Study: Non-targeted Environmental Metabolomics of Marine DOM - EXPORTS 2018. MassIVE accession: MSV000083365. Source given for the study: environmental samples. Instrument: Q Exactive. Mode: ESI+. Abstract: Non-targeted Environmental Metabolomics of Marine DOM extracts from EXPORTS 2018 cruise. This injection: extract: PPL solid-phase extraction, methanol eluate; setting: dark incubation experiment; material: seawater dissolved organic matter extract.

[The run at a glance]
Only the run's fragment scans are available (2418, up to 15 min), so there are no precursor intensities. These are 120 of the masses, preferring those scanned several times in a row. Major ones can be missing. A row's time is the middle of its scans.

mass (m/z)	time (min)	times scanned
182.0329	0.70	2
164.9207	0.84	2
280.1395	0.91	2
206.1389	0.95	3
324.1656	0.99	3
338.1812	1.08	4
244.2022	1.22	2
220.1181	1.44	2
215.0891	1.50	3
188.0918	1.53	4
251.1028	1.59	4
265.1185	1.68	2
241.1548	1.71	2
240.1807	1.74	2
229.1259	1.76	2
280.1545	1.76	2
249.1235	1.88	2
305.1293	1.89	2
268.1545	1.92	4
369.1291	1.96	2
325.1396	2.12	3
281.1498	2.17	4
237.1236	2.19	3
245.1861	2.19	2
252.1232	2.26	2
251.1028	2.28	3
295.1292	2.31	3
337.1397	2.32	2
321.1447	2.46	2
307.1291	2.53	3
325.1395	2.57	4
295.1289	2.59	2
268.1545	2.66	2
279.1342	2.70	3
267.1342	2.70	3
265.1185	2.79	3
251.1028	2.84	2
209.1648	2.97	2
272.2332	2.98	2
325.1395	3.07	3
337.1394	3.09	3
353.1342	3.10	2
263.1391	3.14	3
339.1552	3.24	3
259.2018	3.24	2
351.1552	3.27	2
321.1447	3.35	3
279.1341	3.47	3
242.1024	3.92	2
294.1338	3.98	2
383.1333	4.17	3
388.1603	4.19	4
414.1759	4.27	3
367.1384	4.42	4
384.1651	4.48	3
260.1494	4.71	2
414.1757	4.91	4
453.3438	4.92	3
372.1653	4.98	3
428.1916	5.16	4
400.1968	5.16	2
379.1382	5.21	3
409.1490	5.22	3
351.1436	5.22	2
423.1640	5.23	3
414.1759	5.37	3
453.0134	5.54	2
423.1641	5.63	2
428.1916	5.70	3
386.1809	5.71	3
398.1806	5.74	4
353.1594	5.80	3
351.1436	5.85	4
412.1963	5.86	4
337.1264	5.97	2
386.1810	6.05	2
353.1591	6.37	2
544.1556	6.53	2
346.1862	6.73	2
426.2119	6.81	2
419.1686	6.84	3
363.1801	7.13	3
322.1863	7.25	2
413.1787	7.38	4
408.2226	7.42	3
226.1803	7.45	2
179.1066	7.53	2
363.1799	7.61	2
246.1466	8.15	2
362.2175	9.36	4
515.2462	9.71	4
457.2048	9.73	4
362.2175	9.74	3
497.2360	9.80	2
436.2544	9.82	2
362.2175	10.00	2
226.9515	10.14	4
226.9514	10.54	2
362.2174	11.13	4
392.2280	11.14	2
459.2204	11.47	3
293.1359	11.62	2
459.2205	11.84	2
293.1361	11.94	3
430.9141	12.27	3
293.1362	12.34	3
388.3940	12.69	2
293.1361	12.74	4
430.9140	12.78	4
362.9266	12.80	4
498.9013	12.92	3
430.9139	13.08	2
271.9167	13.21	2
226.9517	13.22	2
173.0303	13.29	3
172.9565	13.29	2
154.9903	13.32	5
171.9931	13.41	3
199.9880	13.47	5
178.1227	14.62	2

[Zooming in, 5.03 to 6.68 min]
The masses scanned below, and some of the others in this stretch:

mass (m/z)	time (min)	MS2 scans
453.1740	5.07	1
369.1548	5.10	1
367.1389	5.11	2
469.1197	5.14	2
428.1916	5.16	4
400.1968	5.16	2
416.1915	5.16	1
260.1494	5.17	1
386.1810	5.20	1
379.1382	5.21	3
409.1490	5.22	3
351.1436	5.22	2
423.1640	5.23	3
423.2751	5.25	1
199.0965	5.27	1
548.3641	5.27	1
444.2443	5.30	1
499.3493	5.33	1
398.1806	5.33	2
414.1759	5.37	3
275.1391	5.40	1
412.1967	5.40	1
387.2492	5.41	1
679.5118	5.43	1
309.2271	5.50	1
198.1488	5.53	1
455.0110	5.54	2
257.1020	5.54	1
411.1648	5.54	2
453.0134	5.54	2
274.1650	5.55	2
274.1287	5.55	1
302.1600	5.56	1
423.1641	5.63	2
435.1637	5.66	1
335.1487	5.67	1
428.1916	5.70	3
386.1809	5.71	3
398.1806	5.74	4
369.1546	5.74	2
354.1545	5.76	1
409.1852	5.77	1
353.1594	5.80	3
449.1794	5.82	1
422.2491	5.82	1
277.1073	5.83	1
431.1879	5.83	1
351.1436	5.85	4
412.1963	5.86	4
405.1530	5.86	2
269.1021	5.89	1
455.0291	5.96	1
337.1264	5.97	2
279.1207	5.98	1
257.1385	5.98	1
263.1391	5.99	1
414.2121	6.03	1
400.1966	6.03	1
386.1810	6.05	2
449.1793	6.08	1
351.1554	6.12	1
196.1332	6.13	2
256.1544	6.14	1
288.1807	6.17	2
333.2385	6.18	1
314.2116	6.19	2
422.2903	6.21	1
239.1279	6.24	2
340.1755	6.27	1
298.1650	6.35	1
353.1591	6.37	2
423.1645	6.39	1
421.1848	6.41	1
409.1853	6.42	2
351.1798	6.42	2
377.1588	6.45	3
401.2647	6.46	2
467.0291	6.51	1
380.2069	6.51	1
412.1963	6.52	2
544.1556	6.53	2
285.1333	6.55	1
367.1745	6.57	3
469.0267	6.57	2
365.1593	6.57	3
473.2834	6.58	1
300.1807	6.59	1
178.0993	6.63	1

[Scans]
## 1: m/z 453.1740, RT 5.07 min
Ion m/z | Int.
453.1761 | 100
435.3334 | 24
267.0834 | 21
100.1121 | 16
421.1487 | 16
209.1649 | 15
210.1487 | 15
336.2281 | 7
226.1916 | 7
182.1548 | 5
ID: Precursor loses CH4O to 421.1487. Fragments with one fitting formula: 100.1121 C6H14N+.

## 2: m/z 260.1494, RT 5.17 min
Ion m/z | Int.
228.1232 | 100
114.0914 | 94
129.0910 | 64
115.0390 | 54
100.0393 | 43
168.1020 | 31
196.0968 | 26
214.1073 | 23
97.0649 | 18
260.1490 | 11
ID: Ion formula C12H22NO5+; adduct and structure open. (p = 1.00). Class: Fatty Acyls.
Annotated peaks:
97.0649 = C6H9O+
100.0393 = C4H6NO2+
114.0914 = C6H12NO+
115.0390 = C5H7O3+
129.0910 = C7H13O2+
168.1020 = C9H14NO2+ (C3H8O3 lost)
196.0968 = C10H14NO3+
214.1073 = C10H16NO4+ (C2H6O lost)
228.1232 = C11H18NO4+ (CH4O lost)
260.1490 = precursor

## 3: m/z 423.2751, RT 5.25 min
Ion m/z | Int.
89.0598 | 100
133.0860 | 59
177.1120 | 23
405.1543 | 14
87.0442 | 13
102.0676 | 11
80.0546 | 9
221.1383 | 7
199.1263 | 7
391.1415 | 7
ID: Tentative formulas, best first: C24H39O6+ 0.27. Fragments with one fitting formula: 133.0860 C6H13O3+, 89.0598 C4H9O2+, 87.0442 C4H7O2+. Often a marker: 133.0860 (polyethylene glycol unit), 89.0598 (polyethylene glycol unit); isomers are possible.

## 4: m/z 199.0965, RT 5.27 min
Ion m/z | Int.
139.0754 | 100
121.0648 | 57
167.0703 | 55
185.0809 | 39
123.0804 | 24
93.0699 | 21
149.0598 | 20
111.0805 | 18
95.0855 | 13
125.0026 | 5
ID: C10H15O4+; most likely C10H14O4 as [M+H]+. No structure assigned. (p = 0.95).
Annotated peaks:
93.0699 = C7H9+
95.0855 = C7H11+
111.0805 = C7H11O+ (C3H4O3 lost)
121.0648 = C8H9O+ (C2H6O3 lost)
139.0754 = C8H11O2+ (C2H4O2 lost)
149.0598 = C9H9O2+
167.0703 = C9H11O3+ (CH4O lost)
185.0809 = C9H13O4+ (CH2 lost)

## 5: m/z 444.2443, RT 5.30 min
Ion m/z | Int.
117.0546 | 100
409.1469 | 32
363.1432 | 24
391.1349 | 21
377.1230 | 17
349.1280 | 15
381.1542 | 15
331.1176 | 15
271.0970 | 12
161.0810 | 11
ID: Tentatively COC(=O)COCCOCCOCCOCCOCCOCCOCC(=O)OC or a related isomer (C18H34O11, [M+NH4]+). Some main peaks are unassigned, so the spectrum may be mixed.

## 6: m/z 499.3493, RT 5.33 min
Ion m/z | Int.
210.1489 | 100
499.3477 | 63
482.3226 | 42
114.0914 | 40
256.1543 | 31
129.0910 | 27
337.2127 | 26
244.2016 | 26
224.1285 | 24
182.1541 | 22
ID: C25H47N4O6+; most likely C25H46N4O6 as [M+H]+. No structure assigned. (p = 1.00). Class: Fatty Acyls.
Annotated peaks:
114.0914 = C6H12NO+
129.0910 = C7H13O2+
182.1541 = C11H20NO+
210.1489 = C12H20NO2+
224.1285 = C12H18NO3+
244.2016 = C12H26N3O2+
256.1543 = C13H22NO4+
337.2127 = C18H29N2O4+
482.3226 = C25H44N3O6+ (NH3 lost)
499.3477 = precursor

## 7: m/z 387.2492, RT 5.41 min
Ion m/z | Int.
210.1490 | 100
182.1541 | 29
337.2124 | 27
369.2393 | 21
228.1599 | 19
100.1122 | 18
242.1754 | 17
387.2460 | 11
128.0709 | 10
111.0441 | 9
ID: C19H35N2O6+; most likely C19H34N2O6 as [M+H]+. No structure assigned. (p = 0.99).
Annotated peaks:
100.1122 = C6H14N+
111.0441 = C6H7O2+
128.0709 = C6H10NO2+
182.1541 = C11H20NO+
210.1490 = C12H20NO2+
228.1599 = C12H22NO3+
242.1754 = C13H24NO3+
337.2124 = C18H29N2O4+
369.2393 = C19H33N2O5+ (H2O lost)
387.2460 = precursor

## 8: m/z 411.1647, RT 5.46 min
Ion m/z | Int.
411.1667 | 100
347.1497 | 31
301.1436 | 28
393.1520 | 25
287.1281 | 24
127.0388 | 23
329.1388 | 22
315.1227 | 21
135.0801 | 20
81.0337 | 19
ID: C20H27O9+; most likely C20H26O9 as [M+H]+. No structure assigned. (p = 0.91).
Structure candidates for C20H26O9 [M+H]+, most likely first:
Bruceine D, CC1=CC(=O)C(O)C2(C)C1CC1OC(=O)C(O)C3(O)C4(C)OCC13C2C(O)C4O 0.15
CC1COC2CC34C5OC(=O)C3(OC3OC(=O)C(O)C34C(C(C)(C)C)C5O)C12O 0.06
13,21-dihydroeurycomanone, CC1=CC(=O)C(O)C2(C)C1CC1OC(=O)C(O)C3(O)C(C)C(O)C4(O)OCC13C42 0.04
CC1C(O)OC2CC34C5CC(C(C)(C)C)C36C(OC(=O)C6O)OC4(C(=O)O5)C21O 0.03
COC1C2OC(=O)C(C3(O)C4OC4C4(CC(C(C)O)C(=O)O4)C13C)C21OC1(C)C 0.03
something else 0.69
Annotated peaks:
81.0337 = C5H5O+
127.0388 = C6H7O3+
135.0801 = C9H11O+
287.1281 = C17H19O4+
301.1436 = C18H21O4+
315.1227 = C18H19O5+
329.1388 = C19H21O5+
347.1497 = C19H23O6+ (CH2O2 + H2O lost)
411.1667 = precursor

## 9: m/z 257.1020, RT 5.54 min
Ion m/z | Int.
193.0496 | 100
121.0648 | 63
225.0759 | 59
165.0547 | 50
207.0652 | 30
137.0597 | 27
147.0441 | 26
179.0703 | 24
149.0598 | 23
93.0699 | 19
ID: Ion formula C12H17O6+; adduct and structure open. (p = 1.00).
Annotated peaks:
93.0699 = C7H9+
121.0648 = C8H9O+
137.0597 = C8H9O2+
147.0441 = C9H7O2+
149.0598 = C9H9O2+
165.0547 = C9H9O3+ (C3H8O3 lost)
179.0703 = C10H11O3+ (C2H6O3 lost)
193.0496 = C10H9O4+
207.0652 = C11H11O4+
225.0759 = C11H13O5+ (CH4O lost)

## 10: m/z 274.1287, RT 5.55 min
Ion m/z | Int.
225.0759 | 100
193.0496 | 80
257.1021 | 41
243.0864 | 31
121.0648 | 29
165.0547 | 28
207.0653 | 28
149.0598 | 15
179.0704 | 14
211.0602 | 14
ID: C12H20NO6+; most likely C12H16O6 as [M+NH4]+. No structure assigned. (p = 0.99).
Annotated peaks:
121.0648 = C8H9O+
149.0598 = C9H9O2+
165.0547 = C9H9O3+
179.0704 = C10H11O3+
193.0496 = C10H9O4+
207.0653 = C11H11O4+
211.0602 = C10H11O5+
225.0759 = C11H13O5+
243.0864 = C11H15O6+ (CH5N lost)
257.1021 = C12H17O6+ (NH3 lost)

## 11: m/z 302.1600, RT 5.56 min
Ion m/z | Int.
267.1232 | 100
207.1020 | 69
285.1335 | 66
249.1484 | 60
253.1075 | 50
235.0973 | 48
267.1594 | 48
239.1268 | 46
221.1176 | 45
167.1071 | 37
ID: C14H24NO6+; most likely C14H20O6 as [M+NH4]+. No structure assigned. (p = 0.95).
Annotated peaks:
167.1071 = C10H15O2+
207.1020 = C12H15O3+
221.1176 = C13H17O3+
235.0973 = C13H15O4+
253.1075 = C13H17O5+
267.1232 = C14H19O5+ (H2O + NH3 lost)
285.1335 = C14H21O6+ (NH3 lost)

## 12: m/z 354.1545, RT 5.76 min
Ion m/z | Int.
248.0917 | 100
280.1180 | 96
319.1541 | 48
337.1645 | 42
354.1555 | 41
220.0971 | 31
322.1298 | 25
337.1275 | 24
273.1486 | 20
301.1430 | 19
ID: Ion formula C17H24NO7+; adduct and structure open. (p = 0.95).
Annotated peaks:
220.0971 = C12H14NO3+
248.0917 = C13H14NO4+
280.1180 = C14H18NO5+ (C3H6O2 lost)
337.1275 = C17H21O7+ (NH3 lost)
354.1555 = precursor

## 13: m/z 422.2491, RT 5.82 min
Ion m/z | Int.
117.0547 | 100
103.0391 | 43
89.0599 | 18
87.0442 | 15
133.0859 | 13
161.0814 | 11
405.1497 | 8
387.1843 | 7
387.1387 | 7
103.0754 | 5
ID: Tentative formulas, best first: C18H36N3O8+ 0.14. Fragments with one fitting formula: 161.0814 C7H13O4+, 133.0859 C6H13O3+, 117.0547 C5H9O3+, 103.0391 C4H7O3+, 89.0599 C4H9O2+, 87.0442 C4H7O2+. Often a marker: 89.0599 (polyethylene glycol unit); isomers are possible.

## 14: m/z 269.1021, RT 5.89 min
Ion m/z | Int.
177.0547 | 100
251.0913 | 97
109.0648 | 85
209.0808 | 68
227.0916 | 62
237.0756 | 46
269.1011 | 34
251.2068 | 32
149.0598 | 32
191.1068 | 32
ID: C13H17O6+; most likely C13H16O6 as [M+H]+. No structure assigned. (p = 0.89).
Annotated peaks:
109.0648 = C7H9O+
149.0598 = C9H9O2+
177.0547 = C10H9O3+ (C3H8O3 lost)
191.1068 = C12H15O2+ (CH2O4 lost)
209.0808 = C11H13O4+ (C2H4O2 lost)
227.0916 = C11H15O5+ (C2H2O lost)
237.0756 = C12H13O5+ (CH4O lost)
251.0913 = C13H15O5+ (H2O lost)
269.1011 = precursor

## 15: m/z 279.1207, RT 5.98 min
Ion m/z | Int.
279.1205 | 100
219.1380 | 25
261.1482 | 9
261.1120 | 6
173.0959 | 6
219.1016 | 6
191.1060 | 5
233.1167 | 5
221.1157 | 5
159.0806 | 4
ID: C13H20NaO5+; most likely C13H20O5 as [M+Na]+. No structure assigned. Another ion of the same compound would help confirm this. (p = 0.79).
Annotated peaks:
159.0806 = C11H11O+
173.0959 = C12H13O+
191.1060 = C12H15O2+
219.1016 = C13H15O3+
221.1157 = C11H18NaO3+ (C2H2O2 lost)
279.1205 = precursor

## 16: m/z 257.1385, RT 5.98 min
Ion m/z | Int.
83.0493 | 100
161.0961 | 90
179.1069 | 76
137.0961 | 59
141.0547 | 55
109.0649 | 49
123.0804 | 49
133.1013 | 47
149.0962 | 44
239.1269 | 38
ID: Appears at about the same time as scan 15, and together they fit one molecule, C13H20O5, as [M+Na]+ there and [M+H]+ here. That would make the ion C13H21O5+.
Annotated peaks:
83.0493 = C5H7O+
109.0649 = C7H9O+
133.1013 = C10H13+
137.0961 = C9H13O+
141.0547 = C7H9O3+
149.0962 = C10H13O+
161.0961 = C11H13O+
179.1069 = C11H15O2+ (C2H6O3 lost)

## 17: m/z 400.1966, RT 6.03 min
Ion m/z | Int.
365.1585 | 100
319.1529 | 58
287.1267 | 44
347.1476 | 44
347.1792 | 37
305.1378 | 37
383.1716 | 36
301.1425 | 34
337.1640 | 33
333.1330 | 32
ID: C19H30NO8+; most likely C19H26O8 as [M+NH4]+. No structure assigned.

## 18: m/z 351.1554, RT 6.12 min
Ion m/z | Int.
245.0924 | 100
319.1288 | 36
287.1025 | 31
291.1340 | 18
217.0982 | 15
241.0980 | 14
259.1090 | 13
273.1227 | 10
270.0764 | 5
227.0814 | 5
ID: Ion formula C17H23N2O6+; adduct and structure open. (p = 0.98).
Annotated peaks:
217.0982 = C12H13N2O2+
241.0980 = C14H13N2O2+
245.0924 = C13H13N2O3+
270.0764 = C15H12NO4+
273.1227 = C15H17N2O3+ (C2H6O3 lost)
287.1025 = C15H15N2O4+
291.1340 = C15H19N2O4+ (C2H4O2 lost)
319.1288 = C16H19N2O5+ (CH4O lost)

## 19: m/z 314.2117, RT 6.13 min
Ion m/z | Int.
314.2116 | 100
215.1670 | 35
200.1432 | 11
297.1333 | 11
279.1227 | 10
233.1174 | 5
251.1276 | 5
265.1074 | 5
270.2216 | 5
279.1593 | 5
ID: Ion formula C20H28NO2+; adduct and structure open. (p = 0.94).
Annotated peaks:
200.1432 = C14H18N+
215.1670 = C15H21N+•
270.2216 = C19H28N+ (CO2 lost)
314.2116 = precursor

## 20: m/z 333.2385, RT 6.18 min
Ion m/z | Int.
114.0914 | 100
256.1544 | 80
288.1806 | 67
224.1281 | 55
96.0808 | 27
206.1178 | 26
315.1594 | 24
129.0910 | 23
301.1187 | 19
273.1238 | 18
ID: C16H33N2O5+; most likely C16H29NO5 as [M+NH4]+. No structure assigned. (p = 0.75).
Annotated peaks:
96.0808 = C6H10N+
114.0914 = C6H12NO+
129.0910 = C7H13O2+
256.1544 = C13H22NO4+
288.1806 = C14H26NO5+ (C2H7N lost)

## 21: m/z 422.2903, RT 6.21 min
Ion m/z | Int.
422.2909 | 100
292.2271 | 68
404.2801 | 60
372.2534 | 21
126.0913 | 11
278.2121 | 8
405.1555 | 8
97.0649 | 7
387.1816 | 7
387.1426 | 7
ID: Ion formula C24H40NO5+; adduct and structure open. (p = 0.98).
Annotated peaks:
97.0649 = C6H9O+
126.0913 = C7H12NO+
278.2121 = C17H28NO2+
292.2271 = C18H30NO2+
372.2534 = C23H34NO3+
404.2801 = C24H38NO4+ (H2O lost)
422.2909 = precursor

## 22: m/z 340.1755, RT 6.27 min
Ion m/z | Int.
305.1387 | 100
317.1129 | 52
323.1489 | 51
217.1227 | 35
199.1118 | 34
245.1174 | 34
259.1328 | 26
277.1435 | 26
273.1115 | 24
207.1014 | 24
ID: C17H26NO6+; most likely C17H22O6 as [M+NH4]+. No structure assigned. (p = 0.95).
Annotated peaks:
199.1118 = C14H15O+
207.1014 = C12H15O3+
217.1227 = C14H17O2+
245.1174 = C15H17O3+
259.1328 = C16H19O3+
273.1115 = C16H17O4+
277.1435 = C16H21O4+ (CH5NO2 lost)
305.1387 = C17H21O5+ (H2O + NH3 lost)
323.1489 = C17H23O6+ (NH3 lost)

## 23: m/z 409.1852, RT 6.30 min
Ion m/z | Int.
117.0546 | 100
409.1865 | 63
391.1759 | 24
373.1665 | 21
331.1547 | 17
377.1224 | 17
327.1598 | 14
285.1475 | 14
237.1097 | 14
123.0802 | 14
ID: Ion formula probably C21H29O8+. (p = 0.81).
Annotated peaks:
117.0546 = C5H9O3+
327.1598 = C20H23O4+
331.1547 = C19H23O5+ (C2H6O3 lost)
391.1759 = C21H27O7+ (H2O lost)
409.1865 = precursor

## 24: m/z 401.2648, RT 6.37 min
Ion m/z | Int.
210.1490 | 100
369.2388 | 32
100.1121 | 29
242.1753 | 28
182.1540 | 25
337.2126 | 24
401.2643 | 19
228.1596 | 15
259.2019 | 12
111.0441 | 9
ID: C20H37N2O6+; most likely C20H36N2O6 as [M+H]+. No structure assigned. (p = 1.00). Class: Fatty Acyls.
Structure candidates for C20H36N2O6 [M+H]+, most likely first:
COC(=O)CCCCC(=O)NCCCCCCNC(=O)CCCCC(=O)OC 0.24
O=C(O)CCCCCC(=O)NCCCCCCNC(=O)CCCCCC(=O)O 0.03
something else 0.73
Annotated peaks:
100.1121 = C6H14N+
111.0441 = C6H7O2+
182.1540 = C11H20NO+
210.1490 = C12H20NO2+
228.1596 = C12H22NO3+
242.1753 = C13H24NO3+
259.2019 = C13H27N2O3+
337.2126 = C18H29N2O4+
369.2388 = C19H33N2O5+ (CH4O lost)
401.2643 = precursor

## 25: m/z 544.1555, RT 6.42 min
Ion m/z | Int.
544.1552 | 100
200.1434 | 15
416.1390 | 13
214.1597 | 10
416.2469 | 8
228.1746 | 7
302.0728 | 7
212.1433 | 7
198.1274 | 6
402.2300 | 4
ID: No confident match or formula.

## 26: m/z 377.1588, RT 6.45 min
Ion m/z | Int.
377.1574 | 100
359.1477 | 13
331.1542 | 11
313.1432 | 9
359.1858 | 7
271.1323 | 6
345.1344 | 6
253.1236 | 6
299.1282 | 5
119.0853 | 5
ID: C20H25O7+; most likely C20H24O7 as [M+H]+. No structure assigned. (p = 0.74).
Annotated peaks:
119.0853 = C9H11+
271.1323 = C17H19O3+
299.1282 = C18H19O4+ (C2H6O3 lost)
313.1432 = C19H21O4+ (CH2O2 + H2O lost)
331.1542 = C19H23O5+ (CH2O2 lost)
345.1344 = C19H21O6+ (CH4O lost)
377.1574 = precursor

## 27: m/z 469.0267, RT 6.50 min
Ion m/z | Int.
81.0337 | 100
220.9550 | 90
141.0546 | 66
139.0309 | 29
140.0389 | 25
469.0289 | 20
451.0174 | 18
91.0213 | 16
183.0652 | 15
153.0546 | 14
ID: Precursor loses H2O to 451.0174. Fragments with one fitting formula: 153.0546 C8H9O3+, 141.0546 C7H9O3+, 81.0337 C5H5O+.

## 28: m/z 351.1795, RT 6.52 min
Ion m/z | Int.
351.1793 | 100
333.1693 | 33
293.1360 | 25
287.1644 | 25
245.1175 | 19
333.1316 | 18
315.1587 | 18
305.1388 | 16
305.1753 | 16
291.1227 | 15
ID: Ion formula probably C19H27O6+. (p = 0.57).
Annotated peaks:
245.1175 = C15H17O3+
287.1644 = C18H23O3+ (CH2O2 + H2O lost)
291.1227 = C16H19O5+ (C3H8O lost)
305.1388 = C17H21O5+ (C2H6O lost)
305.1753 = C18H25O4+ (CH2O2 lost)
315.1587 = C19H23O4+ (2 H2O lost)
333.1693 = C19H25O5+ (H2O lost)
351.1793 = precursor

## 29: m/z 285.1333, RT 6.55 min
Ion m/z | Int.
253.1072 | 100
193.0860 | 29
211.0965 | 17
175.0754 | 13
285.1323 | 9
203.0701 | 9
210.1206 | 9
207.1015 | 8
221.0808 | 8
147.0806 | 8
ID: C14H21O6+; most likely C14H20O6 as [M+H]+. No structure assigned. (p = 0.90).
Annotated peaks:
147.0806 = C10H11O+
175.0754 = C11H11O2+
193.0860 = C11H13O3+ (C3H8O3 lost)
203.0701 = C12H11O3+
207.1015 = C12H15O3+ (C2H6O3 lost)
211.0965 = C11H15O4+ (C3H6O2 lost)
221.0808 = C12H13O4+
253.1072 = C13H17O5+ (CH4O lost)
285.1323 = precursor

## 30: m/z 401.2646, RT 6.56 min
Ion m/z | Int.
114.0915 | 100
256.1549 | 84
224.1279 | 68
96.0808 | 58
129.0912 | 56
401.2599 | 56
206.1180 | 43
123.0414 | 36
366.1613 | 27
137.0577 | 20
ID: [M+H]+ of C20H36N2O6; best candidate, uncertain: COC(=O)CCCCCNC(=O)CCCCC(=O)NCCCCCC(=O)OC. (p = 0.55). Class: Fatty Acyls.
Structure candidates for C20H36N2O6 [M+H]+, most likely first:
COC(=O)CCCCCNC(=O)CCCCC(=O)NCCCCCC(=O)OC 0.55
something else 0.45
Annotated peaks:
96.0808 = C6H10N+
114.0915 = C6H12NO+
129.0912 = C7H13O2+
206.1180 = C12H16NO2+
224.1279 = C12H18NO3+
256.1549 = C13H22NO4+

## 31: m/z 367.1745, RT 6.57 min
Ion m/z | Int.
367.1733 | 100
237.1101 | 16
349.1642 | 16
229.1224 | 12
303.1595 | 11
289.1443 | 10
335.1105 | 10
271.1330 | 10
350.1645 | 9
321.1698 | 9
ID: C19H27O7+; most likely C19H26O7 as [M+H]+. No structure assigned. This scan alone may not settle the call. (p = 0.85).
Annotated peaks:
229.1224 = C15H17O2+
271.1330 = C17H19O3+
289.1443 = C17H21O4+ (C2H6O3 lost)
303.1595 = C18H23O4+ (CH2O2 + H2O lost)
321.1698 = C18H25O5+ (CH2O2 lost)
349.1642 = C19H25O6+ (H2O lost)
367.1733 = precursor

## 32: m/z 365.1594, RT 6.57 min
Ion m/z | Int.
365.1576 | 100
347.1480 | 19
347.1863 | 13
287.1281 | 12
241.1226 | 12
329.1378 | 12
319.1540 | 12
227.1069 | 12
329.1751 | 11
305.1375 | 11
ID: C19H25O7+; most likely C19H24O7 as [M+H]+. No structure assigned. (p = 0.85).
Annotated peaks:
227.1069 = C15H15O2+
241.1226 = C16H17O2+
287.1281 = C17H19O4+ (C2H6O3 lost)
319.1540 = C18H23O5+ (CH2O2 lost)
329.1378 = C19H21O5+ (2 H2O lost)
347.1480 = C19H23O6+ (H2O lost)
365.1576 = precursor

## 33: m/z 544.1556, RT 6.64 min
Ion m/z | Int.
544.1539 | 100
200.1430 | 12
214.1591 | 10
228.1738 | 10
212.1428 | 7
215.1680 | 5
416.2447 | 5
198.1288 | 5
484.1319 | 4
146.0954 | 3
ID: No annotation.

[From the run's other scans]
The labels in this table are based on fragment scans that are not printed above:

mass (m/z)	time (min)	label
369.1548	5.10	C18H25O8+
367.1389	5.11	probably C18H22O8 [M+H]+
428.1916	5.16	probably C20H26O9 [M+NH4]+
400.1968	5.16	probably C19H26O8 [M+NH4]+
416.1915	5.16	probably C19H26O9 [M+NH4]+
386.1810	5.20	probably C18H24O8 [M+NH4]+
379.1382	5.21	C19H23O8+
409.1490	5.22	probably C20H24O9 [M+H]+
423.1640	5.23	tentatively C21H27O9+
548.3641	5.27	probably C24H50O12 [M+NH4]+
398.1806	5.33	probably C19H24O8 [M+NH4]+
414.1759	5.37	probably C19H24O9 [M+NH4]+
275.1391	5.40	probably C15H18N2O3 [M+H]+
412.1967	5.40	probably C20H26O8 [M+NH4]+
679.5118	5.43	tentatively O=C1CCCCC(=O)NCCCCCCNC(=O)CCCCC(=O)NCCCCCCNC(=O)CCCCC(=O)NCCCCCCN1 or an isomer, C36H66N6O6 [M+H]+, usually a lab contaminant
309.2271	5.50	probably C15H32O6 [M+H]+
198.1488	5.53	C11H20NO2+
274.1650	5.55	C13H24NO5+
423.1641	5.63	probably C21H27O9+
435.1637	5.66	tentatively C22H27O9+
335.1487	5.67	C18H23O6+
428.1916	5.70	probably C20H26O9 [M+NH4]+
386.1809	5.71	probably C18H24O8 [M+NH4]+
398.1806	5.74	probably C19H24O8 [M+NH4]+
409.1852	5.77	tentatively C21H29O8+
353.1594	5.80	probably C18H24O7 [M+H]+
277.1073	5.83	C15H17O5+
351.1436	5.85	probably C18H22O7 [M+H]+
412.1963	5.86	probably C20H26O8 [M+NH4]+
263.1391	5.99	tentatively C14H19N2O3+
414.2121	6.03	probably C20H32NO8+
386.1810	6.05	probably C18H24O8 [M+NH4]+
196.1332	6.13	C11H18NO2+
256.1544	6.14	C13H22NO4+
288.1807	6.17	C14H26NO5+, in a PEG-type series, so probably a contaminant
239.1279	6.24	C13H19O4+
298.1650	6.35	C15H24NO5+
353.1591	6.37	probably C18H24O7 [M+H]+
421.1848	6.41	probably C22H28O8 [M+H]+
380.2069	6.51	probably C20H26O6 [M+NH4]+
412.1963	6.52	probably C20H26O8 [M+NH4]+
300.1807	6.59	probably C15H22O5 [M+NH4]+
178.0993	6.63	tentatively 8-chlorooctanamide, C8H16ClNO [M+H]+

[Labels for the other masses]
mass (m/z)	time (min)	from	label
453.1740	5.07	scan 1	unlabelled
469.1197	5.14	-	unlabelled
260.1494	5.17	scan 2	C12H22NO5+
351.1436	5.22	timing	probably [M+H-H2O]+ of the molecule that gives 386.1810 (C18H24O8)
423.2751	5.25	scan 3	unlabelled
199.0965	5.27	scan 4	probably C10H14O4 [M+H]+
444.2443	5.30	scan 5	tentatively COC(=O)COCCOCCOCCOCCOCCOCCOCC(=O)OC or an isomer, C18H34O11 [M+NH4]+ (the spectrum may be mixed), usually a lab contaminant
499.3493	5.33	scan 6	probably C25H46N4O6 [M+H]+
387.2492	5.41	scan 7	probably C19H34N2O6 [M+H]+
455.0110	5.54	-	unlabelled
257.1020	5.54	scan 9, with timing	probably [M+H]+ of the molecule that gives 274.1287 (C12H16O6)
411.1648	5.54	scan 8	probably C20H26O9 [M+H]+
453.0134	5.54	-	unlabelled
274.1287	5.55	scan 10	probably C12H16O6 [M+NH4]+
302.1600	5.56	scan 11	probably C14H20O6 [M+NH4]+
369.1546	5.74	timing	probably [M+H]+ of the molecule that gives 386.1809 (C18H24O8)
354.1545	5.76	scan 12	C17H24NO7+
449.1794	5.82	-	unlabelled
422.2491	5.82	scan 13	unlabelled
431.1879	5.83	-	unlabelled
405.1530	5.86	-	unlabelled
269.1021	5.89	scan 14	probably C13H16O6 [M+H]+
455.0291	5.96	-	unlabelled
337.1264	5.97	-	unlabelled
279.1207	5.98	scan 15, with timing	probably [M+Na]+ of the molecule that gives 257.1385 (C13H20O5)
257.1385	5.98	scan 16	probably C13H20O5 [M+H]+
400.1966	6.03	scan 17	probably C19H26O8 [M+NH4]+
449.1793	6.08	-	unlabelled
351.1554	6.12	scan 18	C17H23N2O6+
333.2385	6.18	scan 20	probably C16H29NO5 [M+NH4]+
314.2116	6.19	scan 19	C20H28NO2+
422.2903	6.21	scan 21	C24H40NO5+
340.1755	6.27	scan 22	probably C17H22O6 [M+NH4]+
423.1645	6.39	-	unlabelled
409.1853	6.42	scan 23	tentatively C21H29O8+
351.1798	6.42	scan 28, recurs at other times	tentatively C19H27O6+ (perhaps background, or a peak's tail)
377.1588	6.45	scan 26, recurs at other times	probably C20H24O7 [M+H]+ (perhaps background, or a peak's tail)
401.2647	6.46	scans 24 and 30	tentatively COC(=O)CCCCCNC(=O)CCCCC(=O)NCCCCCC(=O)OC, C20H36N2O6 [M+H]+, usually a lab contaminant
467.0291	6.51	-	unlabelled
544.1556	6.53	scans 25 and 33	unlabelled
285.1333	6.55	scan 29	probably C14H20O6 [M+H]+
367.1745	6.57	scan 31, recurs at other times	probably C19H26O7 [M+H]+ (perhaps background, or a peak's tail)
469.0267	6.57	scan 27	unlabelled
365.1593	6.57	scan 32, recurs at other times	probably C19H24O7 [M+H]+ (perhaps background, or a peak's tail)
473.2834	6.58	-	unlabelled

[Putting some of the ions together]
- At 5.20 min, 2 masses probably come from one molecule, C18H24O8: 386.1810 [M+NH4]+ and 351.1436 [M+H-H2O]+.
- At 5.55 min, 2 masses probably come from one molecule, C12H16O6: 274.1287 [M+NH4]+ and 257.1020 [M+H]+.
- At 5.71 min, 2 masses probably come from one molecule, C18H24O8: 386.1809 [M+NH4]+ and 369.1546 [M+H]+.
- At 5.98 min, 2 masses probably come from one molecule, C13H20O5: 257.1385 [M+H]+ and 279.1207 [M+Na]+.